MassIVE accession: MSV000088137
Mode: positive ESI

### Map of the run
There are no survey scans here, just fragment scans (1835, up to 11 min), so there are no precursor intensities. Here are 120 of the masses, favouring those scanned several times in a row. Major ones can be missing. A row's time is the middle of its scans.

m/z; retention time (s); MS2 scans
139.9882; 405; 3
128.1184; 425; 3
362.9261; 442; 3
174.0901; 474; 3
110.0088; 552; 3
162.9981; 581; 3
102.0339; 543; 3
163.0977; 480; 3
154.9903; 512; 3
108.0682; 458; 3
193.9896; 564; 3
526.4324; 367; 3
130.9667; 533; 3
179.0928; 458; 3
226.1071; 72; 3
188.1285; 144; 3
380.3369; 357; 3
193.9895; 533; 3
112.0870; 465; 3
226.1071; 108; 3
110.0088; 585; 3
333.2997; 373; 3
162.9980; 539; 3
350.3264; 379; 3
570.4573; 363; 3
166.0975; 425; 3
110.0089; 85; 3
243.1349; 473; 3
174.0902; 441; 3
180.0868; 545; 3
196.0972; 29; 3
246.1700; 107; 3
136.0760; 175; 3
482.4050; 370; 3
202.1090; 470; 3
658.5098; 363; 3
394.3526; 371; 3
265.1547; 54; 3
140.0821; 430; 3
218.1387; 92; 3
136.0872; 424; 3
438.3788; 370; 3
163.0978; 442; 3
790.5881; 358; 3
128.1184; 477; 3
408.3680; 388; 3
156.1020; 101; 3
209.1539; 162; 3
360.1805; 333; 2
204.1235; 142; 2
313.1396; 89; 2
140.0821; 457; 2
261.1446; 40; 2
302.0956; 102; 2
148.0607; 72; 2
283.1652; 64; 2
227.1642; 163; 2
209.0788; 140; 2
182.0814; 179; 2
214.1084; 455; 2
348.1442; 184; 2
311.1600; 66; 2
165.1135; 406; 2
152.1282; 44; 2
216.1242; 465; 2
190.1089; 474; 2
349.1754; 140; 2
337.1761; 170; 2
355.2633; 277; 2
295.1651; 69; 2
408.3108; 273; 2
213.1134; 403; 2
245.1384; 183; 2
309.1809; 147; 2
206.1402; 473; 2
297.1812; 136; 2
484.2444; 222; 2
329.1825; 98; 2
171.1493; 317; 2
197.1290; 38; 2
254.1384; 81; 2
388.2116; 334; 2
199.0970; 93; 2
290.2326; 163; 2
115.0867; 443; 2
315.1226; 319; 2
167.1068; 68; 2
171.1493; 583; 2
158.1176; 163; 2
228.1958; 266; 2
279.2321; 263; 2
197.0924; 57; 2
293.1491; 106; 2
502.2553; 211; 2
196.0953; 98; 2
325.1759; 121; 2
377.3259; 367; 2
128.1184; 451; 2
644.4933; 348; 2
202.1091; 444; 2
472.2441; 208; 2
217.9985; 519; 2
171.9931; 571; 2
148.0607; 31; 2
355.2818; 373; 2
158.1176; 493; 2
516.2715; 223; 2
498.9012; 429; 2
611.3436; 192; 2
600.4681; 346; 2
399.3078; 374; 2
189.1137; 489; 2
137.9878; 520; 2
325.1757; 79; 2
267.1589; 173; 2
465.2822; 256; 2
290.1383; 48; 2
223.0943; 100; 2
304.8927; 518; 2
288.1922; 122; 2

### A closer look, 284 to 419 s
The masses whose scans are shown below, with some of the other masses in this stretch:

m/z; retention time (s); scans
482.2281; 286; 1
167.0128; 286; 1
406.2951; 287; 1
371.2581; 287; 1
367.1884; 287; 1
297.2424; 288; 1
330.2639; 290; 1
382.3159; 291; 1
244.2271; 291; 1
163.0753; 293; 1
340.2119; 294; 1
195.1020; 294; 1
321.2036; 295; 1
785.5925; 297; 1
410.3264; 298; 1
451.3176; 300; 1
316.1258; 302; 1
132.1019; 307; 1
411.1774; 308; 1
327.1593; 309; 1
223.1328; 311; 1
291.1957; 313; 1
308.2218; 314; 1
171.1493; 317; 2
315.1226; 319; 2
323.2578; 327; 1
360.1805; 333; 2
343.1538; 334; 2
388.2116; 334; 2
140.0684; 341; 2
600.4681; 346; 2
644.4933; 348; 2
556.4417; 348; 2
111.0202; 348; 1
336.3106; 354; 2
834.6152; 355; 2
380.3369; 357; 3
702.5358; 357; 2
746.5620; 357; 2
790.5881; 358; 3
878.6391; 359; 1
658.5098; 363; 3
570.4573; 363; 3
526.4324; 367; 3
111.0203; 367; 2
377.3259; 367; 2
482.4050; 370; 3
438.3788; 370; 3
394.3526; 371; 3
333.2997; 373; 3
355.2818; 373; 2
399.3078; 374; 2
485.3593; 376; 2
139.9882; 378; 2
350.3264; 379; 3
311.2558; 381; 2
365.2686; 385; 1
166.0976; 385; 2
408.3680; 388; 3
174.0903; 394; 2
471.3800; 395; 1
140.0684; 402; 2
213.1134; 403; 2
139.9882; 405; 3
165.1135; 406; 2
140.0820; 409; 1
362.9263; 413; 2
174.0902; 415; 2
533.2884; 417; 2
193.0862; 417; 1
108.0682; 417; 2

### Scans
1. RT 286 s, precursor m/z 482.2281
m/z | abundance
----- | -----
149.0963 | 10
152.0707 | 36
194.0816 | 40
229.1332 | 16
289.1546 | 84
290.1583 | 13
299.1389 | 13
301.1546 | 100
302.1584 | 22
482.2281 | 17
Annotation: Likely formula C26H31N3O6 ([M+H]+, ion C26H32N3O6+).
Peak assignments:
  482.2281 precursor
  301.1546 C17H21N2O3+
  299.1389 C17H19N2O3+
  289.1546 C16H21N2O3+
  229.1332 C14H17N2O+
  194.0816 C10H12NO3+
  152.0707 C8H10NO2+
  149.0963 C10H13O+

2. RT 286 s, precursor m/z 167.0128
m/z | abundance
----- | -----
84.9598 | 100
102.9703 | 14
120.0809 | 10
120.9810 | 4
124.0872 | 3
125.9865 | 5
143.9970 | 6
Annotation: Reads as calcium adduct ion (CaC5H7N2O2+).

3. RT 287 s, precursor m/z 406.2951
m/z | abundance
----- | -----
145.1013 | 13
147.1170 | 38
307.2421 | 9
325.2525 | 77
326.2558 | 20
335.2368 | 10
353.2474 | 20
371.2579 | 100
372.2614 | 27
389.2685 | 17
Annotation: Likely formula C24H36O4 ([M+NH4]+, ion C24H40NO4+).
Peak assignments:
  389.2685 C24H37O4+
  371.2579 C24H35O3+
  353.2474 C24H33O2+
  335.2368 C24H31O+
  325.2525 C23H33O+
  307.2421 C23H31+
  147.1170 C11H15+
  145.1013 C11H13+
Possible structures for C24H36O4 [M+NH4]+ (probability):
  3,12-Diketocholanic acid, CC(CCC(=O)O)C1CCC2C3CCC4CC(=O)CCC4(C)C3CC(=O)C12C (0.45)
  3,7-Diketocholanic acid, CC(CCC(=O)O)C1CCC2C3C(=O)CC4CC(=O)CCC4(C)C3CCC12C (0.07)
  not listed (0.48)

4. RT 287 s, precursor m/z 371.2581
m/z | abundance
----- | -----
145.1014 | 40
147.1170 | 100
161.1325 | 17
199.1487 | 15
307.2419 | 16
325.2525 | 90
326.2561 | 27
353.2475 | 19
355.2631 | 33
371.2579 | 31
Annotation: Elutes with scan 3, and the two masses fit one molecule, C24H36O4, as [M+NH4]+ there and [M+H-H2O]+ here. The ion is then C24H35O3+.
Peak assignments:
  371.2579 precursor
  353.2475 C24H33O2+
  325.2525 C23H33O+
  307.2419 C23H31+
  199.1487 C15H19+
  161.1325 C12H17+
  147.1170 C11H15+
  145.1014 C11H13+

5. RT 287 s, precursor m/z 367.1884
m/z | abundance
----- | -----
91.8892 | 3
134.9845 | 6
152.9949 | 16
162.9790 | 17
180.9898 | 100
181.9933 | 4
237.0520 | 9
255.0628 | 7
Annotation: Likely formula C16H31O7P ([M+H]+, ion C16H32O7P+).
Peak assignments:
  255.0628 C8H16O7P+
  237.0520 C8H14O6P+
  180.9898 C4H6O6P+
  162.9790 C4H4O5P+
  152.9949 C3H6O5P+
  134.9845 C3H4O4P+
Possible structures for C16H31O7P [M+H]+ (probability):
  CCCCOC(=O)CC(C(=O)O)P(=O)(OCCCC)OCCCC (in silico) (0.07)
  CCCCOC(=O)CC(C(=O)OCCCC)P(=O)(OCC)OCC (in silico) (0.05)
  not listed (0.88)

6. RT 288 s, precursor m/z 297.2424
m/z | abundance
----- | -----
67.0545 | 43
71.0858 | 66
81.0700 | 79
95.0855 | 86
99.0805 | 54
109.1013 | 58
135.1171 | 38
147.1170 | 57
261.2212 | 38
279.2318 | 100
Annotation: Composition C18H33O3+; not identified further.
Peak assignments:
  279.2318 C18H31O2+
  261.2212 C18H29O+
  147.1170 C11H15+
  135.1171 C10H15+
  109.1013 C8H13+
  99.0805 C6H11O+
  95.0855 C7H11+
  81.0700 C6H9+
  71.0858 C5H11+
  67.0545 C5H7+

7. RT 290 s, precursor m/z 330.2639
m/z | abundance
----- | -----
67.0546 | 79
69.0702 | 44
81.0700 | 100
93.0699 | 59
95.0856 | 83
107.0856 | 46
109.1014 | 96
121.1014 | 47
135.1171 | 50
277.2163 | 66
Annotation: Likely formula C18H32O4 ([M+NH4]+, ion C18H36NO4+).
Peak assignments:
  277.2163 C18H29O2+
  135.1171 C10H15+
  121.1014 C9H13+
  109.1014 C8H13+
  107.0856 C8H11+
  95.0856 C7H11+
  93.0699 C7H9+
  81.0700 C6H9+
  69.0702 C5H9+
  67.0546 C5H7+

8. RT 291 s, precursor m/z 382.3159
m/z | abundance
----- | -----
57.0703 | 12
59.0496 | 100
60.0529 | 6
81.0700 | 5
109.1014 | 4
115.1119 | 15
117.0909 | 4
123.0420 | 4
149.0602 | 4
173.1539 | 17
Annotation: Likely formula C19H40O6 ([M+NH4]+, ion C19H44NO6+).
Peak assignments:
  173.1539 C10H21O2+
  117.0909 C6H13O2+
  115.1119 C7H15O+
  109.1014 C8H13+
  81.0700 C6H9+
  59.0496 C3H7O+
  57.0703 C4H9+
Possible structures for C19H40O6 [M+NH4]+ (probability):
  5,8,11,14-tetramethyl-4,7,10,13,16-pentaoxaicosan-2-ol, CCCCOCC(C)OCC(C)OCC(C)OCC(C)OCC(C)O (0.21)
  CCCCOC(C)COC(C)COC(C)COC(C)COC(C)CO (0.10)
  CC(C)COC(C)COC(C)COC(C)COC(C)COC(C)CO (0.06)
  not listed (0.63)

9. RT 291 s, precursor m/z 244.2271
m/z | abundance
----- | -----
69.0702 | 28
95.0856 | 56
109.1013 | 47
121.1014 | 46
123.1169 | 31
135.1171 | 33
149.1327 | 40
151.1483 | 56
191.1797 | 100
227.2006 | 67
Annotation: Composition C14H30NO2+; not identified further.
Peak assignments:
  227.2006 C14H27O2+
  191.1797 C14H23+
  151.1483 C11H19+
  149.1327 C11H17+
  123.1169 C9H15+
  121.1014 C9H13+
  109.1013 C8H13+
  95.0856 C7H11+
  69.0702 C5H9+

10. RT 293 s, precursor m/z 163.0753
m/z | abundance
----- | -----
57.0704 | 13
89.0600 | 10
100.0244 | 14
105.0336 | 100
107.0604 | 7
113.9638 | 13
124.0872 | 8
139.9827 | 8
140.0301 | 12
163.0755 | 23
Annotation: Composition C10H11O2+; not identified further.
Peak assignments:
  163.0755 precursor
  105.0336 C7H5O+

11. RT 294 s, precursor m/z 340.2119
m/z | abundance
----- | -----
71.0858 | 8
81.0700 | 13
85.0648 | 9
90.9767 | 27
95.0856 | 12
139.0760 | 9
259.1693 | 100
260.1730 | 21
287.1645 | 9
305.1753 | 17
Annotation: Likely formula C18H26O5 ([M+NH4]+, ion C18H30NO5+).
Peak assignments:
  305.1753 C18H25O4+
  287.1645 C18H23O3+
  259.1693 C17H23O2+
  139.0760 C8H11O2+
  95.0856 C7H11+
  85.0648 C5H9O+
  81.0700 C6H9+
  71.0858 C5H11+

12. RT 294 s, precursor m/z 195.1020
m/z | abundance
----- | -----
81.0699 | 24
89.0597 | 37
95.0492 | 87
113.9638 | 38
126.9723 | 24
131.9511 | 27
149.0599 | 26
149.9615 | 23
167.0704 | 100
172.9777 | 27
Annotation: Likely formula C11H14O3 ([M+H]+, ion C11H15O3+).
Peak assignments:
  167.0704 C9H11O3+
  149.0599 C9H9O2+
  95.0492 C6H7O+
  81.0699 C6H9+
Possible structures for C11H14O3 [M+H]+ (probability):
  Ethyl 4-ethoxybenzoate, CCOC(=O)c1ccc(OCC)cc1 (0.41)
  not listed (0.59)

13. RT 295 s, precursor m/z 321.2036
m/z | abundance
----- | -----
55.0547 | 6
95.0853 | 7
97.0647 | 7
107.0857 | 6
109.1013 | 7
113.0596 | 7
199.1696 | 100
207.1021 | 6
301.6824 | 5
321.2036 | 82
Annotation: Composition C17H30NaO4+; not identified further. This ion alone may not settle the call.
Peak assignments:
  321.2036 precursor
  199.1696 C12H23O2+
  113.0596 C6H9O2+
  109.1013 C8H13+
  107.0857 C8H11+
  97.0647 C6H9O+
  95.0853 C7H11+
  55.0547 C4H7+

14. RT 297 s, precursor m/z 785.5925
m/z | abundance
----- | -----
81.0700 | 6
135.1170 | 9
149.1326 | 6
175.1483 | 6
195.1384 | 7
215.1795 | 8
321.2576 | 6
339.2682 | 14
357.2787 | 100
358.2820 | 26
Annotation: Composition C48H81O8+; not identified further.
Peak assignments:
  357.2787 C24H37O2+
  339.2682 C24H35O+
  321.2576 C24H33+
  215.1795 C16H23+
  195.1384 C12H19O2+
  175.1483 C13H19+
  149.1326 C11H17+
  135.1170 C10H15+
  81.0700 C6H9+

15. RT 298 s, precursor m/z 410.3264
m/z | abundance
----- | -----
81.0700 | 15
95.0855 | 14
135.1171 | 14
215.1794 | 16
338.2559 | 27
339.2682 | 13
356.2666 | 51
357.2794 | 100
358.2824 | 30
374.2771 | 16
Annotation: [M+NH4]+ of C24H40O4; probably Deoxycholic acid, CC(CCC(=O)O)C1CCC2C3CCC4CC(O)CCC4(C)C3CC(O)C12C or a near isomer.
Peak assignments:
  357.2794 C24H37O2+
  339.2682 C24H35O+
  215.1794 C16H23+
  135.1171 C10H15+
  95.0855 C7H11+
  81.0700 C6H9+
Possible structures for C24H40O4 [M+NH4]+ (probability):
  Deoxycholic acid, CC(CCC(=O)O)C1CCC2C3CCC4CC(O)CCC4(C)C3CC(O)C12C (0.40)
  Hyodeoxycholic acid, CC(CCC(=O)O)C1CCC2C3CC(O)C4CC(O)CCC4(C)C3CCC12C (0.08)
  ChenoDeoxyCholic acid, CC(CCC(=O)O)C1CCC2C3C(O)CC4CC(O)CCC4(C)C3CCC12C (0.08)
  CC(CCC(=O)O)C1CCC2C3CCC4CC(O)CCC4(C)C3C(O)CC12C (0.04)
  11beta,12beta-Dihydroxy-5beta-cholan-24-oic Acid, CC(CCC(=O)O)C1CCC2C3CCC4CCCCC4(C)C3C(O)C(O)C12C (0.04)
  not listed (0.36)

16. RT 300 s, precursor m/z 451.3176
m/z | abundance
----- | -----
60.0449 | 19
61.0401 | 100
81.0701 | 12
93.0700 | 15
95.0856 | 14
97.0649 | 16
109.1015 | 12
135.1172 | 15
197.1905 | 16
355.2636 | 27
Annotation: Ranked ion formulas (unconfirmed): C25H43N2O5+ 0.27. Fragments with one fitting formula: 135.1172 C10H15+, 109.1015 C8H13+, 97.0649 C6H9O+, 95.0856 C7H11+, 93.0700 C7H9+, 81.0701 C6H9+, 60.0449 C2H6NO+.

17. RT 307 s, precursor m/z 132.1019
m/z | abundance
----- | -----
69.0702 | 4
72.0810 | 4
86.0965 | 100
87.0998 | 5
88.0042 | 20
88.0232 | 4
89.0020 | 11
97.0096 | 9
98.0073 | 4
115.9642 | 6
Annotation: Likely formula C6H13NO2 ([M+H]+, ion C6H14NO2+). Likely class: Carboxylic acids and derivatives.
Peak assignments:
  86.0965 C5H12N+
Possible structures for C6H13NO2 [M+H]+ (probability):
  Leucine, CC(C)CC(N)C(=O)O (0.13)
  Isoleucine, CCC(C)C(N)C(=O)O (0.06)
  Norleucine, CCCCC(N)C(=O)O (0.04)
  not listed (0.77)

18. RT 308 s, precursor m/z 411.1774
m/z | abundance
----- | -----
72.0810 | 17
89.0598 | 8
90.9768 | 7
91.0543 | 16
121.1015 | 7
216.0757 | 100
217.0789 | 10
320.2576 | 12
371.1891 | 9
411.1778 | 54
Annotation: Likely formula C22H28O6 ([M+Na]+, ion C22H28NaO6+).
Peak assignments:
  411.1778 precursor
  216.0757 C11H13NaO3+•
  121.1015 C9H13+
  91.0543 C7H7+
Possible structures for C22H28O6 [M+Na]+ (probability):
  C=CCc1cc(OC)c(OC(C)C(O)c2ccc(OC)c(OC)c2)c(OC)c1 (0.34)
  C=CCc1cc(OC)c(OC(C)C(OC)c2ccc(O)c(OC)c2)c(OC)c1 (0.26)
  not listed (0.40)

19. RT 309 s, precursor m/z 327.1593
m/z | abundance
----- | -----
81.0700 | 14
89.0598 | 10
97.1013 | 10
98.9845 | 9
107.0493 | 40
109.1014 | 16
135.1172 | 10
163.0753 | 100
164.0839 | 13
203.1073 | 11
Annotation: Composition C20H23O4+; not identified further.
Peak assignments:
  203.1073 C13H15O2+
  164.0839 C10H12O2+•
  163.0753 C10H11O2+
  135.1172 C10H15+
  109.1014 C8H13+
  107.0493 C7H7O+
  97.1013 C7H13+
  81.0700 C6H9+

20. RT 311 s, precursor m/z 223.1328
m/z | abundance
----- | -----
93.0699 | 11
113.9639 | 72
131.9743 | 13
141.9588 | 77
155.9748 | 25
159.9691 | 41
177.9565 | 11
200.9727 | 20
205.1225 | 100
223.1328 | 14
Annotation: Ion formula probably C13H19O3+. This spectrum alone may not be enough to confirm it. Some main peaks are unassigned, so the spectrum may be mixed.

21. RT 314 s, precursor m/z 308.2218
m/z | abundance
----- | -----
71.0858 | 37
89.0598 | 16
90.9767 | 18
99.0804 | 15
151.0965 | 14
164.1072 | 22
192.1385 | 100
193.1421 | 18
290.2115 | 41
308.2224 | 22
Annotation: Composition C18H30NO3+; not identified further.
Peak assignments:
  308.2224 precursor
  290.2115 C18H28NO2+
  192.1385 C12H18NO+
  164.1072 C10H14NO+
  99.0804 C6H11O+
  71.0858 C5H11+

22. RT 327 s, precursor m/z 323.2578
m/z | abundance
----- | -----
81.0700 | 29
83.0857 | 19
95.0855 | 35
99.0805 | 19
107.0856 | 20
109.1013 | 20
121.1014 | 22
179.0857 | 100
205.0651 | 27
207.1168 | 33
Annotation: Composition C20H35O3+; not identified further.
Peak assignments:
  121.1014 C9H13+
  109.1013 C8H13+
  107.0856 C8H11+
  99.0805 C6H11O+
  95.0855 C7H11+
  83.0857 C6H11+
  81.0700 C6H9+

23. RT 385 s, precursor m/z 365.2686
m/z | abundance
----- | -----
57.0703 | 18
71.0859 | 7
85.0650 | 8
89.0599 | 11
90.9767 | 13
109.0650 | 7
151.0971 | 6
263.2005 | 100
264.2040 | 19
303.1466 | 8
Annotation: Likely formula C22H36O4 ([M+H]+, ion C22H37O4+).
Peak assignments:
  263.2005 C17H27O2+
  151.0971 C6H15O4+
  109.0650 C7H9O+
  85.0650 C5H9O+
  71.0859 C5H11+
  57.0703 C4H9+

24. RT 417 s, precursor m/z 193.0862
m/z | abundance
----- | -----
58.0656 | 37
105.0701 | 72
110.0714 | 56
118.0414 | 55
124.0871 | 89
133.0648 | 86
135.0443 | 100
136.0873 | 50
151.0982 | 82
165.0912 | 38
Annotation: Neutral losses: CO to 165.0912, C2H4O2 to 133.0648. Fragments with one fitting formula: 165.0912 C10H13O2+, 136.0873 C7H10N3+, 124.0871 C6H10N3+, 105.0701 C8H9+, 58.0656 C3H8N+.

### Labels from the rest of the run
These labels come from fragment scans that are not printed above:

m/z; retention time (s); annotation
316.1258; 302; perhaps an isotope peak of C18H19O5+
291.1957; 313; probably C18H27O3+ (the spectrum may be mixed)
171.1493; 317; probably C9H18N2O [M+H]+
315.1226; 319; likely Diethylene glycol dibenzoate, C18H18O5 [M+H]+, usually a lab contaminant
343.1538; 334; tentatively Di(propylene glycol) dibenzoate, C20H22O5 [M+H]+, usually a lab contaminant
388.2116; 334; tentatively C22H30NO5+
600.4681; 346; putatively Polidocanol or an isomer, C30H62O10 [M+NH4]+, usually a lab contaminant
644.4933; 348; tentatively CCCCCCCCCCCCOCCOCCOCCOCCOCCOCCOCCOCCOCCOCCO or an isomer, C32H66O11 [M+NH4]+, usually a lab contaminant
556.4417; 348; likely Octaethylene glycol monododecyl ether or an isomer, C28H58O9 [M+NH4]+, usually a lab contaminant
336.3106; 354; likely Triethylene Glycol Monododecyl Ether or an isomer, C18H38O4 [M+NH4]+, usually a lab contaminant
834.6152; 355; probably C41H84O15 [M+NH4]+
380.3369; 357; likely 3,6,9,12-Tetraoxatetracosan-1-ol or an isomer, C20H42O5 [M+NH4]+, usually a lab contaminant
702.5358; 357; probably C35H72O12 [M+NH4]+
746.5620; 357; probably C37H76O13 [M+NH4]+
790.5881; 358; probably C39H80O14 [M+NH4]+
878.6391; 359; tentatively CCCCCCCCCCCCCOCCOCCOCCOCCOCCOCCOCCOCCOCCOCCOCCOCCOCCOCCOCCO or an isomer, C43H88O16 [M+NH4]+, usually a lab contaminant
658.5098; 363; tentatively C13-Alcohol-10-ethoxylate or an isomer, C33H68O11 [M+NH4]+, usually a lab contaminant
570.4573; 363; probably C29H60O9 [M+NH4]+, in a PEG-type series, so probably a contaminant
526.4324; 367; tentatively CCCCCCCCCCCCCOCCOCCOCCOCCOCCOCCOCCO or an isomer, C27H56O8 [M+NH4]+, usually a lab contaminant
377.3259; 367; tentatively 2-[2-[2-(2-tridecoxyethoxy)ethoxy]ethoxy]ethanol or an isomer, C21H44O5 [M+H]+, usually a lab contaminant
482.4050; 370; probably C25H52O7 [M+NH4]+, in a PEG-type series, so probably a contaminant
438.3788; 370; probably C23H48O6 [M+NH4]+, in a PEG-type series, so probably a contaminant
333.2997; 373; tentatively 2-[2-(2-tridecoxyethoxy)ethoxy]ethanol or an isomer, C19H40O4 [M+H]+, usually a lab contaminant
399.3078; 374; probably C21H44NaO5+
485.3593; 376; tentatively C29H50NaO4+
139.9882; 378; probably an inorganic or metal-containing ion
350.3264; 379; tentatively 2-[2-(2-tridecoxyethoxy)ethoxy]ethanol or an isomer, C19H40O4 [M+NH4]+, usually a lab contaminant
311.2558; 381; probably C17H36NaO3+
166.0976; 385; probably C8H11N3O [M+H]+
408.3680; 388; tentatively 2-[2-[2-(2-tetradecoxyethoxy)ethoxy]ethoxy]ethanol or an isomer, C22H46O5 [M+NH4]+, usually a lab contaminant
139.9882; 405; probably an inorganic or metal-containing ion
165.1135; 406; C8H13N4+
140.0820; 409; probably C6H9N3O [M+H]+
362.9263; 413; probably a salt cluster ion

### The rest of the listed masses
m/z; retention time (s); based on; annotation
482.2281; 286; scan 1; probably C26H31N3O6 [M+H]+
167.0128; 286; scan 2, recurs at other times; probably a calcium adduct ion (perhaps background, or a peak's tail)
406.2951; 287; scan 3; probably C24H36O4 [M+NH4]+
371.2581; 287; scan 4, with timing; probably [M+H-H2O]+ of the molecule that gives 406.2951 (C24H36O4)
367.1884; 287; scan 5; probably C16H31O7P [M+H]+
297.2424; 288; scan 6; C18H33O3+
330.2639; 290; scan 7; probably C18H32O4 [M+NH4]+
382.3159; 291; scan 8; probably C19H40O6 [M+NH4]+
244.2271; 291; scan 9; C14H30NO2+
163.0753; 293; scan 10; C10H11O2+
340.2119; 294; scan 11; probably C18H26O5 [M+NH4]+
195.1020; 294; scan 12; probably C11H14O3 [M+H]+
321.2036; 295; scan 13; probably C17H30NaO4+
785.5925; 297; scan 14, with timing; probably [2M+H]+ of the molecule that gives 410.3264 (likely Deoxycholic acid or an isomer)
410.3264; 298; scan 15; likely Deoxycholic acid or an isomer, C24H40O4 [M+NH4]+
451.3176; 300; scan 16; no label
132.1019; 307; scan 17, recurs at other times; probably C6H13NO2 [M+H]+ (perhaps background, or a peak's tail)
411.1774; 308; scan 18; probably C22H28O6 [M+Na]+
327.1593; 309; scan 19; C20H23O4+
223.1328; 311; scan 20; tentatively C13H19O3+ (the spectrum may be mixed)
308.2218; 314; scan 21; C18H30NO3+
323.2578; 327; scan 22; C20H35O3+
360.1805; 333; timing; probably [M+NH4]+ of the molecule that gives 343.1538 (tentatively Di(propylene glycol) dibenzoate), usually a lab contaminant
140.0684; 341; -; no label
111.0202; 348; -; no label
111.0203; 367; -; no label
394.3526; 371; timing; probably [M+NH4]+ of the molecule that gives 377.3259 (C21H44O5), usually a lab contaminant
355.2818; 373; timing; probably [M+Na]+ of the molecule that gives 333.2997 (tentatively 2-[2-(2-tridecoxyethoxy)ethoxy]ethanol or an isomer), usually a lab contaminant
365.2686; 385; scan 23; probably C22H36O4 [M+H]+
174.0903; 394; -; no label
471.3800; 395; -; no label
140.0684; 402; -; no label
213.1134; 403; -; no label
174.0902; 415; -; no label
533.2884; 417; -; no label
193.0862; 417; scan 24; no label
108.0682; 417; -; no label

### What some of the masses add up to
- At 287 s, 2 masses probably come from one molecule, C24H36O4: 406.2951 [M+NH4]+ and 371.2581 [M+H-H2O]+.
- At 298 s, 2 masses probably come from one molecule, likely Deoxycholic acid or an isomer (C24H40O4): 410.3264 [M+NH4]+ and 785.5925 [2M+H]+.
- At 334 s, 2 masses probably come from one molecule, tentatively Di(propylene glycol) dibenzoate (C20H22O5), usually a lab contaminant: 343.1538 [M+H]+ and 360.1805 [M+NH4]+.
- At 367 s, 2 masses probably come from one molecule, tentatively 2-[2-[2-(2-tridecoxyethoxy)ethoxy]ethoxy]ethanol or an isomer (C21H44O5), usually a lab contaminant: 377.3259 [M+H]+ and 394.3526 [M+NH4]+.
- At 373 s, 2 masses probably come from one molecule, tentatively 2-[2-(2-tridecoxyethoxy)ethoxy]ethanol or an isomer (C19H40O4), usually a lab contaminant: 333.2997 [M+H]+ and 355.2818 [M+Na]+.